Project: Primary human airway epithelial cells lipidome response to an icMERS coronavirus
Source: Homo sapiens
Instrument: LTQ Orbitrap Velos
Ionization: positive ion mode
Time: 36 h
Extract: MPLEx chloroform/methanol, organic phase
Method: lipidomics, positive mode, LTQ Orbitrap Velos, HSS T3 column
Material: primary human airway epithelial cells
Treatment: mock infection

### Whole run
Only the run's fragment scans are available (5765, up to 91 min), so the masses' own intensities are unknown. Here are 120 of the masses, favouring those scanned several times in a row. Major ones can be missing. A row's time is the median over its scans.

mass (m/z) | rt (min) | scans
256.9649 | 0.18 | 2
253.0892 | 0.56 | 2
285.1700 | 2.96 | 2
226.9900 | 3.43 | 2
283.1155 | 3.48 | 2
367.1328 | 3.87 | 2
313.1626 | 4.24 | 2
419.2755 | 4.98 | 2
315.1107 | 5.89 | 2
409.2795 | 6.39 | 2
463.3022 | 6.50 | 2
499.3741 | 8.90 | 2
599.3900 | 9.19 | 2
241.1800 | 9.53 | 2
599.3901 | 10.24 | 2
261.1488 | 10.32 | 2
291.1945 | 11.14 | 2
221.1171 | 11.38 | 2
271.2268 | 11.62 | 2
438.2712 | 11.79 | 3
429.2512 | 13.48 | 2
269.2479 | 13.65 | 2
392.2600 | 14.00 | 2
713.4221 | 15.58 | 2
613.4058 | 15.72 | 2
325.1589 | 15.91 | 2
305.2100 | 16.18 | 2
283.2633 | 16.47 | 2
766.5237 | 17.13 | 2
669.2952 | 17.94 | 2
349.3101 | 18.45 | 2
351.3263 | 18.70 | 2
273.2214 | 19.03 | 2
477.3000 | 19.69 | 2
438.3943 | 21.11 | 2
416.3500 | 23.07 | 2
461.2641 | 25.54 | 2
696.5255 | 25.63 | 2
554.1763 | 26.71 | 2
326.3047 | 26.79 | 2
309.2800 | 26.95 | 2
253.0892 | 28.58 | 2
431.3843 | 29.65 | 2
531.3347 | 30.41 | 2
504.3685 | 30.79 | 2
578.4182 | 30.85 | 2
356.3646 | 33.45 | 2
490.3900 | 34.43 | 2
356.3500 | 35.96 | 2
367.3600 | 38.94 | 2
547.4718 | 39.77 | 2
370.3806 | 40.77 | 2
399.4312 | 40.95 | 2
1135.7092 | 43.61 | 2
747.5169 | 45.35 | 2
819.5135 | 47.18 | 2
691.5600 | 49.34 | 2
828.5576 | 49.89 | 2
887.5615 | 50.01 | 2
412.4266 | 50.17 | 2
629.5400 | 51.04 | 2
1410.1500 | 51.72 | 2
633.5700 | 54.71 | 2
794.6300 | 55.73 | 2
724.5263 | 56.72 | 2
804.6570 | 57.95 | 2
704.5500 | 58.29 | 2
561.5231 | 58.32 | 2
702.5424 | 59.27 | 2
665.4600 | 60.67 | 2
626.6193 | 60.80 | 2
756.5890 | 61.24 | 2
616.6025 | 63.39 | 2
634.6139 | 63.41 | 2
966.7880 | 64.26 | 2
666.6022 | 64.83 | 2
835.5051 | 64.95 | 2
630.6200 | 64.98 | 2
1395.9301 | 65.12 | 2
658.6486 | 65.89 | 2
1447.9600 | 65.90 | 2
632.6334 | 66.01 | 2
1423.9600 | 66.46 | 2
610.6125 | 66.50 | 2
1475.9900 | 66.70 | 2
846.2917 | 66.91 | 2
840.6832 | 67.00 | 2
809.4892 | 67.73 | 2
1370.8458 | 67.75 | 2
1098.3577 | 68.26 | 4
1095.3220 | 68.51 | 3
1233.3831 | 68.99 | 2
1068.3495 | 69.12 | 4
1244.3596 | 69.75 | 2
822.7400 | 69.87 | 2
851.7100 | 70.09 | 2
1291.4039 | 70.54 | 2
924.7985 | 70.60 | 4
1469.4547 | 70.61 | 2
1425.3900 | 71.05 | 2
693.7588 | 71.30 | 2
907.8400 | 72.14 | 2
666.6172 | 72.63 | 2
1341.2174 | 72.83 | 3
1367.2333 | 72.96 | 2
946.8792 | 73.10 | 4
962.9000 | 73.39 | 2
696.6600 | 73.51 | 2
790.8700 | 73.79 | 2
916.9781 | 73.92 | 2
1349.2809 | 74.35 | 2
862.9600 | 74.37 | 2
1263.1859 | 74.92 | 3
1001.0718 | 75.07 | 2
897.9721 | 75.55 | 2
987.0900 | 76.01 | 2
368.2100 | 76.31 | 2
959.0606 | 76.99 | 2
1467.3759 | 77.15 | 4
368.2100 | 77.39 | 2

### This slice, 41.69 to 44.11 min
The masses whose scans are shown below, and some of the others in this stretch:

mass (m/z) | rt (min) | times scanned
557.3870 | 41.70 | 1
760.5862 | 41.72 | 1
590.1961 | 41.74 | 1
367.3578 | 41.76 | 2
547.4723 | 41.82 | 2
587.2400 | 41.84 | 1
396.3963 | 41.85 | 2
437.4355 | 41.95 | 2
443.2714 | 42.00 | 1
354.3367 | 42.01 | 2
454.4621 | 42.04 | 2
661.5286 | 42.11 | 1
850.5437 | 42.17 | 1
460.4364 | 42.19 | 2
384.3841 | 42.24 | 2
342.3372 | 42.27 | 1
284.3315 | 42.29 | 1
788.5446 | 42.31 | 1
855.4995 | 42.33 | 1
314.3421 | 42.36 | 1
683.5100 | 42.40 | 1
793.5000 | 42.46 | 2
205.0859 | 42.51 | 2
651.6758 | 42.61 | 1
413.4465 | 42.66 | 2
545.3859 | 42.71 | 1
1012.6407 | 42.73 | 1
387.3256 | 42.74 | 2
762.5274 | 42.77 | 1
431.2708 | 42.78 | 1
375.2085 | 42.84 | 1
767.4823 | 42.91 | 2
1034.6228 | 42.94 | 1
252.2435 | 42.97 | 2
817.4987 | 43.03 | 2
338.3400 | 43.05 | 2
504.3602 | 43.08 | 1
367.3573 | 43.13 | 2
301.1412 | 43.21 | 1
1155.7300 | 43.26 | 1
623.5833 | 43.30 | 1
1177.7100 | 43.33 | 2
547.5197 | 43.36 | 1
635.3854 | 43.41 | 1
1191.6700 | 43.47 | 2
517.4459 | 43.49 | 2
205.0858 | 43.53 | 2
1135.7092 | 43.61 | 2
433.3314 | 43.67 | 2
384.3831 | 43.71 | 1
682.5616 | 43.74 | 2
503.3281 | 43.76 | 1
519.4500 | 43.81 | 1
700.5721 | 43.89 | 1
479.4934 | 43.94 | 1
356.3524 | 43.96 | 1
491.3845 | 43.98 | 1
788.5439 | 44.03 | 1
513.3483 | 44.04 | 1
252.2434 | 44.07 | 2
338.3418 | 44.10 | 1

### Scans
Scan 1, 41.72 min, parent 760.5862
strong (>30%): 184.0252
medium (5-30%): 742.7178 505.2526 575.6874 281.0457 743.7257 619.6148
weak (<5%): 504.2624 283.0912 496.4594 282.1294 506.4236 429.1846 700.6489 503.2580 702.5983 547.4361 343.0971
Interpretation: Best ion formula, uncertain: C42H83NO8P+. Estimated probability 0.55. Class: Glycerophospholipids.
Annotated peaks: 184.0252 = C7H6NO5+

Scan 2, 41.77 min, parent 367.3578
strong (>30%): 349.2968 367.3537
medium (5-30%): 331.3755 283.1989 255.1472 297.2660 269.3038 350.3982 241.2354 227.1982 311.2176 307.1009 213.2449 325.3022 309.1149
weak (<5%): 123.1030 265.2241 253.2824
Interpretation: The ion is C24H47O2+. A better scan would help confirm this. Much of the strong signal is not assigned to this ion.

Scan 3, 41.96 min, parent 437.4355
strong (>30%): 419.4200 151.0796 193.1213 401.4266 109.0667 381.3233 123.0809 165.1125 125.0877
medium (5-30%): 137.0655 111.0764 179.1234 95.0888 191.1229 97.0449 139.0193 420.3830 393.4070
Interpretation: The ion is C29H57O2+. A better scan would help confirm this. Much of the strong signal is not assigned to this ion.

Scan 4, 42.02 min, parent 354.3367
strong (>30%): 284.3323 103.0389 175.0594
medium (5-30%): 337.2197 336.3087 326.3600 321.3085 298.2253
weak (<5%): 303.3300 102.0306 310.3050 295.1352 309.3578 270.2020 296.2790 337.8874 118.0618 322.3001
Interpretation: The ion is C22H44NO2+. Much of the strong signal is not assigned to this ion.

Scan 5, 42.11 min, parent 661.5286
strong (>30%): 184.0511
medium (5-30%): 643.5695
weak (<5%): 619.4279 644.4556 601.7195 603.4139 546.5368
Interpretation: Ranked ion formulas (unconfirmed): C36H74N2O6P+, score 0.10.

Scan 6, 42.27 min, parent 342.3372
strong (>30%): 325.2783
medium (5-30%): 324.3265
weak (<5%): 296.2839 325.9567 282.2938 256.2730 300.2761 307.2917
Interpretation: Best ion formula, uncertain: C21H44NO2+. Much of the strong signal is not assigned to this ion.

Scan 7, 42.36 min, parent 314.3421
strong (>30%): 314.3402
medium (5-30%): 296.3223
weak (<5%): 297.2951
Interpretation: Best ion formula, uncertain: C20H44NO+. A better scan would help confirm this.

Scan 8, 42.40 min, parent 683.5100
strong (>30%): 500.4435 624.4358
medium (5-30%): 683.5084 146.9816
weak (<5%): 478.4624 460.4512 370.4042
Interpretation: Ion C36H73N2NaO6P+, likely [M+Na]+ of C36H73N2O6P; structure open. Estimated probability 0.97. Class: Sphingolipids.
Annotated peaks: 146.9816 = C2H5NaO4P+; 624.4358 = C33H64NNaO6P+; 683.5084 = precursor

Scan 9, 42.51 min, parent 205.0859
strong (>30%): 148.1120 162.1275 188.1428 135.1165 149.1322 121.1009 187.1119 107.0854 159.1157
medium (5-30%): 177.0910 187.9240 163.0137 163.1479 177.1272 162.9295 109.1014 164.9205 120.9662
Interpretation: Best ion formula, uncertain: C12H13O3+. The call may need more than this one scan.

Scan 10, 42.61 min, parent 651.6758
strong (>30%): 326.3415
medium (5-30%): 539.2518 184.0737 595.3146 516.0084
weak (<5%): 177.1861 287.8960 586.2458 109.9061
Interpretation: Best ion formula, uncertain: C42H87N2O2+. Estimated probability 0.70.
Annotated peaks: 326.3415 = C21H44NO+

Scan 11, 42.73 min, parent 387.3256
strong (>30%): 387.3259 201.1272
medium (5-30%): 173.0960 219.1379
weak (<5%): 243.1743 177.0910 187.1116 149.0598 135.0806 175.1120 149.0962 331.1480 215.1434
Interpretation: Best ion formula, uncertain: C26H43O2+. Estimated probability 0.64.
Annotated peaks: 173.0960 = C12H13O+; 201.1272 = C14H17O+; 219.1379 = C14H19O2+; 243.1743 = C17H23O+; 387.3259 = precursor

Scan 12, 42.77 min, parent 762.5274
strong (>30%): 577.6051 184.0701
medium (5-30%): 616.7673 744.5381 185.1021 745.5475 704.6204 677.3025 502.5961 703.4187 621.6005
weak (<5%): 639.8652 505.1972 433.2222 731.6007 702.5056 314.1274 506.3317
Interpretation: Best ion formula, uncertain: C40H77NO10P+. Much of the strong signal is not assigned to this ion.

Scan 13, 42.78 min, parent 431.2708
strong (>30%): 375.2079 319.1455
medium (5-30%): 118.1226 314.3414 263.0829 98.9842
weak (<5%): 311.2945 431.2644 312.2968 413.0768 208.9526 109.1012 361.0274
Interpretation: Neutral losses: C4H8 to 375.2079. Small ions: 118.1226 C6H16NO+.

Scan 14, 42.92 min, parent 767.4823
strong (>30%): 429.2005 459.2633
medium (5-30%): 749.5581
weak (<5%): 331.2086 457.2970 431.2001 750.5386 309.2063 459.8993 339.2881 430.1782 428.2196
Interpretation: Ion C40H73NaO10P+, likely [M+Na]+ of C40H73O10P; structure open. Estimated probability 0.86. Class: Glycerophospholipids. A better scan would help confirm this.
Annotated peaks: 331.2086 = C15H32NaO6+; 459.2633 = C25H41NaO4P+

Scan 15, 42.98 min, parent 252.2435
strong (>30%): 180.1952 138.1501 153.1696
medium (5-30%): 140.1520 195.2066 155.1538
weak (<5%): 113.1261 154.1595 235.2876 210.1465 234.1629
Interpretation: The ion is C15H30N3+. A better scan would help confirm this. Much of the strong signal is not assigned to this ion.

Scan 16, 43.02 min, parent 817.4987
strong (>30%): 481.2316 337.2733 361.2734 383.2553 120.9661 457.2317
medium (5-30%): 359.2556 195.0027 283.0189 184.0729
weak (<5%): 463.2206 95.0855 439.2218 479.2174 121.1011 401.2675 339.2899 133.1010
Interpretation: Best ion formula, uncertain: C44H75NaO10P+.
Annotated peaks: 95.0855 = C7H11+; 195.0027 = C3H9NaO6P+; 283.0189 = C6H13NaO9P+; 463.2206 = C23H37NaO6P+

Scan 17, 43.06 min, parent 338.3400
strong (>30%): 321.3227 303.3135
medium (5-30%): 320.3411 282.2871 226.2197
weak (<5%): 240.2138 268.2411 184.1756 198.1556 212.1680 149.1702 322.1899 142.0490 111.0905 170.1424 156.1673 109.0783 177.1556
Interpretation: The ion is C22H44NO+. A better scan would help confirm this. Much of the strong signal is not assigned to this ion.

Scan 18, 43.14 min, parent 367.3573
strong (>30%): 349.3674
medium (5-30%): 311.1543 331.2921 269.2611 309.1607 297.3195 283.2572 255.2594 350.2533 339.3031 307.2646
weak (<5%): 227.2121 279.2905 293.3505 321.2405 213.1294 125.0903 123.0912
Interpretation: Best ion formula, uncertain: C24H47O2+. Much of the strong signal is not assigned to this ion.

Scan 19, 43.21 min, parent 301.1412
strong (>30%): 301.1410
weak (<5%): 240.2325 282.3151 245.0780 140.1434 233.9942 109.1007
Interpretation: Neutral losses: C4H8 to 245.0780. Small ions: 140.1434 C9H18N+, 109.1007 C8H13+.

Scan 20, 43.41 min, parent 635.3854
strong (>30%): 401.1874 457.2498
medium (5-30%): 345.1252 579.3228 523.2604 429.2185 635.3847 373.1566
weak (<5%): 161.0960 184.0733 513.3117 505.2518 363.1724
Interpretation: Neutral losses: C4H8 to 579.3228. Ranked ion formulas (unconfirmed): C39H56O5P+, score 0.19.

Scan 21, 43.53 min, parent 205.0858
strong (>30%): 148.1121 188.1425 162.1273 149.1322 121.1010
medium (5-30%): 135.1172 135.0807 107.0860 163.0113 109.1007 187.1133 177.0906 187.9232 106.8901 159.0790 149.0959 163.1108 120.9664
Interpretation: Best ion formula, uncertain: C12H13O3+. The call may need more than this one scan.

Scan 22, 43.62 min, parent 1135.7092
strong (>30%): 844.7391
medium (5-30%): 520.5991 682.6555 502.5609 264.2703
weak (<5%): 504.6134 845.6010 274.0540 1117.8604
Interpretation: Ion C57H103N2O20+, likely [M+H-H2O]+ of C57H104N2O21; structure open. A better scan would help confirm this. Estimated probability 0.75.
Structure candidates for C57H104N2O21 [M+H-H2O]+, most likely first: GM3 d18:1/16:0, CCCCCCCCCCCCCC=CC(O)C(COC1OC(CO)C(OC2OC(CO)C(O)C(OC3(C(=O)O)CC(O)C(NC(C)=O)C(C(O)C(O)CO)O3)C2O)C(O)C1O)NC(=O)CCCCCCCCCCCCCCC (21%); something else (79%)
Annotated peaks: 264.2703 = C18H34N+; 844.7391 = C53H98NO6+

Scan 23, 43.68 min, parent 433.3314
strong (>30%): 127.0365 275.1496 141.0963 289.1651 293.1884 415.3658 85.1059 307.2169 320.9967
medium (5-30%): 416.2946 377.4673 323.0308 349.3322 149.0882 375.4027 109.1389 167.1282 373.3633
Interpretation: Best ion formula, uncertain: C27H45O4+. A better scan would help confirm this. Much of the strong signal is not assigned to this ion.

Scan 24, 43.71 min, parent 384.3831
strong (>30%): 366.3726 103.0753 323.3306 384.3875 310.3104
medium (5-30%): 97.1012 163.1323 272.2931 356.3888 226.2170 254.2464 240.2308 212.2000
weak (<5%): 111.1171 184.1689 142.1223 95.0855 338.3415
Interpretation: Best ion formula, uncertain: C24H50NO2+. Estimated probability 0.79.
Annotated peaks: 95.0855 = C7H11+; 97.1012 = C7H13+; 103.0753 = C5H11O2+; 111.1171 = C8H15+; 142.1223 = C8H16NO+; 184.1689 = C11H22NO+; 212.2000 = C13H26NO+; 226.2170 = C14H28NO+; 240.2308 = C15H30NO+; 254.2464 = C16H32NO+; 272.2931 = C17H38NO+; 310.3104 = C20H40NO+; 323.3306 = C22H43O+; 338.3415 = C22H44NO+; 356.3888 = C23H50NO+; 366.3726 = C24H48NO+; 384.3875 = precursor

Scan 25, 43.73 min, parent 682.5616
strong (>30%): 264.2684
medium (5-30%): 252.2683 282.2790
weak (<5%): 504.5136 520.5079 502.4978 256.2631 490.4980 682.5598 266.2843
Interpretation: Ion C40H76NO7+, likely [M+H-H2O]+ of C40H77NO8; structure open. Estimated probability 0.99.
Annotated peaks: 252.2683 = C17H34N+; 264.2684 = C18H34N+; 282.2790 = C18H36NO+; 504.5136 = C34H66NO+; 682.5598 = precursor

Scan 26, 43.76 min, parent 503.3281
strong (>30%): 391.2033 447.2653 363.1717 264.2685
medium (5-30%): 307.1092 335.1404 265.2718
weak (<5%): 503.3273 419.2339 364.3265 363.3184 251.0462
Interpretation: Tentatively bis(2,4-ditert-butylphenyl) ethyl phosphate, CCOP(=O)(Oc1ccc(C(C)(C)C)cc1C(C)(C)C)Oc1ccc(C(C)(C)C)cc1C(C)(C)C (C30H47O4P, [M+H]+). Estimated probability 0.51. Class: Organic phosphoric acids and derivatives.
Structure candidates for C30H47O4P [M+H]+, most likely first: bis(2,4-ditert-butylphenyl) ethyl phosphate, CCOP(=O)(Oc1ccc(C(C)(C)C)cc1C(C)(C)C)Oc1ccc(C(C)(C)C)cc1C(C)(C)C (51%); something else (49%)
Annotated peaks: 307.1092 = C16H20O4P+; 335.1404 = C18H24O4P+; 363.1717 = C20H28O4P+; 391.2033 = C22H32O4P+; 447.2653 = C26H40O4P+; 503.3273 = precursor

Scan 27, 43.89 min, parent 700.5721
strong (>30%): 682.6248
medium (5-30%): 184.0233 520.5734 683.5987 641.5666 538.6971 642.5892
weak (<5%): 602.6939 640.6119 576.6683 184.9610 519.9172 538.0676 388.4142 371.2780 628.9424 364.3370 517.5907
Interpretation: Best ion formula, uncertain: C40H78NO8+. Much of the strong signal is not assigned to this ion.

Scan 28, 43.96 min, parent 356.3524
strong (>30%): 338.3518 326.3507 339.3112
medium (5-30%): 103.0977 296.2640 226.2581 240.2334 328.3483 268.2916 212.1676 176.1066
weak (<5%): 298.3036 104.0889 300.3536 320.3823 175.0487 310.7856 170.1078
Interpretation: Best ion formula, uncertain: C22H46NO2+.

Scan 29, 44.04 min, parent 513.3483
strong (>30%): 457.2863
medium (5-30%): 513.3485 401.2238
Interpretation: Best ion formula, uncertain: C32H50O3P+. Estimated probability 0.72.
Structure candidates for C32H49O3P [M+H]+, most likely first: CC(C)COp1oc2c(C(C)(C)C)cc(C(C)(C)C)cc2c2cc(C(C)(C)C)cc(C(C)(C)C)c2o1 (12%); CCCCOp1oc2c(C(C)(C)C)cc(C(C)(C)C)cc2c2cc(C(C)(C)C)cc(C(C)(C)C)c2o1 (in silico) (8%); CC(C)COp1oc2c(CC(C)C)cc(CC(C)C)cc2c2cc(CC(C)C)cc(CC(C)C)c2o1 (4%); something else (76%)
Annotated peaks: 401.2238 = C24H34O3P+; 457.2863 = C28H42O3P+; 513.3485 = precursor

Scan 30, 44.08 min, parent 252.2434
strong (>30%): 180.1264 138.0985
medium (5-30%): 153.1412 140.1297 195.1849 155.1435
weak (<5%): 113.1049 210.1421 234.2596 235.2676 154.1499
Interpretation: Best ion formula, uncertain: C15H30N3+. A better scan would help confirm this. Much of the strong signal is not assigned to this ion.

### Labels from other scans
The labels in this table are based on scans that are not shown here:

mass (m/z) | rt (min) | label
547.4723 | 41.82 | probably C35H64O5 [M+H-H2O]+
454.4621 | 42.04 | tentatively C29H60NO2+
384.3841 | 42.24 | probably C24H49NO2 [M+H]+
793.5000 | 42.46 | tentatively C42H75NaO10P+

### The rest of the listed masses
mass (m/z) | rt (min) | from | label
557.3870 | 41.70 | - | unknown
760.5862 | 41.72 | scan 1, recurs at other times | tentatively C42H83NO8P+ (perhaps background, or a peak's tail)
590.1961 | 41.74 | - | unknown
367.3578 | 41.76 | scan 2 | probably C24H47O2+ (the spectrum may be mixed)
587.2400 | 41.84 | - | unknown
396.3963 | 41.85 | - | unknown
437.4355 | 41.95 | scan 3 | probably C29H57O2+ (the spectrum may be mixed)
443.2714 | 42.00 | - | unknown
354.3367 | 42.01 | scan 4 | probably C22H44NO2+ (the spectrum may be mixed)
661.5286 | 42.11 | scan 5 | unknown
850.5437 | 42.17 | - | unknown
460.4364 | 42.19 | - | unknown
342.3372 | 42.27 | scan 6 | tentatively C21H44NO2+ (the spectrum may be mixed)
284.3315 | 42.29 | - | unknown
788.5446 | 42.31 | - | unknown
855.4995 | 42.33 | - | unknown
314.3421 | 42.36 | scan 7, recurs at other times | tentatively C20H44NO+ (perhaps background, or a peak's tail)
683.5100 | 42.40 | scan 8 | probably C36H73N2O6P [M+Na]+
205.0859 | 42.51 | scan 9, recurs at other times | tentatively C12H13O3+ (perhaps background, or a peak's tail)
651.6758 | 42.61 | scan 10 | tentatively C42H87N2O2+
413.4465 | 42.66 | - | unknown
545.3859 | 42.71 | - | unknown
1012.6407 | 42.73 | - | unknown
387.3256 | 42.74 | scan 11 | tentatively C26H43O2+
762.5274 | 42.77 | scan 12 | tentatively C40H77NO10P+ (the spectrum may be mixed)
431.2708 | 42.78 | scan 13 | unknown
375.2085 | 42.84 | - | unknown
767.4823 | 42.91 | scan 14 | probably C40H73O10P [M+Na]+
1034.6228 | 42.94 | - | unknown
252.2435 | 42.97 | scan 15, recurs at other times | probably C15H30N3+ (the spectrum may be mixed) (perhaps background, or a peak's tail)
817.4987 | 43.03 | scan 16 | tentatively C44H75NaO10P+
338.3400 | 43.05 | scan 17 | probably C22H44NO+ (the spectrum may be mixed)
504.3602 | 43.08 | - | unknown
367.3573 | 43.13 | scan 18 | tentatively C24H47O2+ (the spectrum may be mixed)
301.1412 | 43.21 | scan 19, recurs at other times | unknown (perhaps background, or a peak's tail)
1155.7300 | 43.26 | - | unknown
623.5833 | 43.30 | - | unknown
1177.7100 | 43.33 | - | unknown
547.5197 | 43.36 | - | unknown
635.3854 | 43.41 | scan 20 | unknown
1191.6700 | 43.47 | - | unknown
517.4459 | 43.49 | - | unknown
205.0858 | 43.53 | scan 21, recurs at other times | tentatively C12H13O3+ (perhaps background, or a peak's tail)
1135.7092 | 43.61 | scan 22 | probably C57H104N2O21 [M+H-H2O]+
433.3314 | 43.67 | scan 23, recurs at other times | tentatively C27H45O4+ (the spectrum may be mixed) (perhaps background, or a peak's tail)
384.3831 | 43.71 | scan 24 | tentatively C24H50NO2+
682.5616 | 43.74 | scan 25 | probably C40H77NO8 [M+H-H2O]+
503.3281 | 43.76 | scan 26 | tentatively bis(2,4-ditert-butylphenyl) ethyl phosphate, C30H47O4P [M+H]+, usually a lab contaminant
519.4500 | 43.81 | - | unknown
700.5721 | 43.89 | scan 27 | tentatively C40H78NO8+ (the spectrum may be mixed)
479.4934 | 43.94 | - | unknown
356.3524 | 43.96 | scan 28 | tentatively C22H46NO2+
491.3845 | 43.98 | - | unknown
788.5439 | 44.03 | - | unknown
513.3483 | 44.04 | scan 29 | tentatively C32H50O3P+
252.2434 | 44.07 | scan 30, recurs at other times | tentatively C15H30N3+ (the spectrum may be mixed) (perhaps background, or a peak's tail)
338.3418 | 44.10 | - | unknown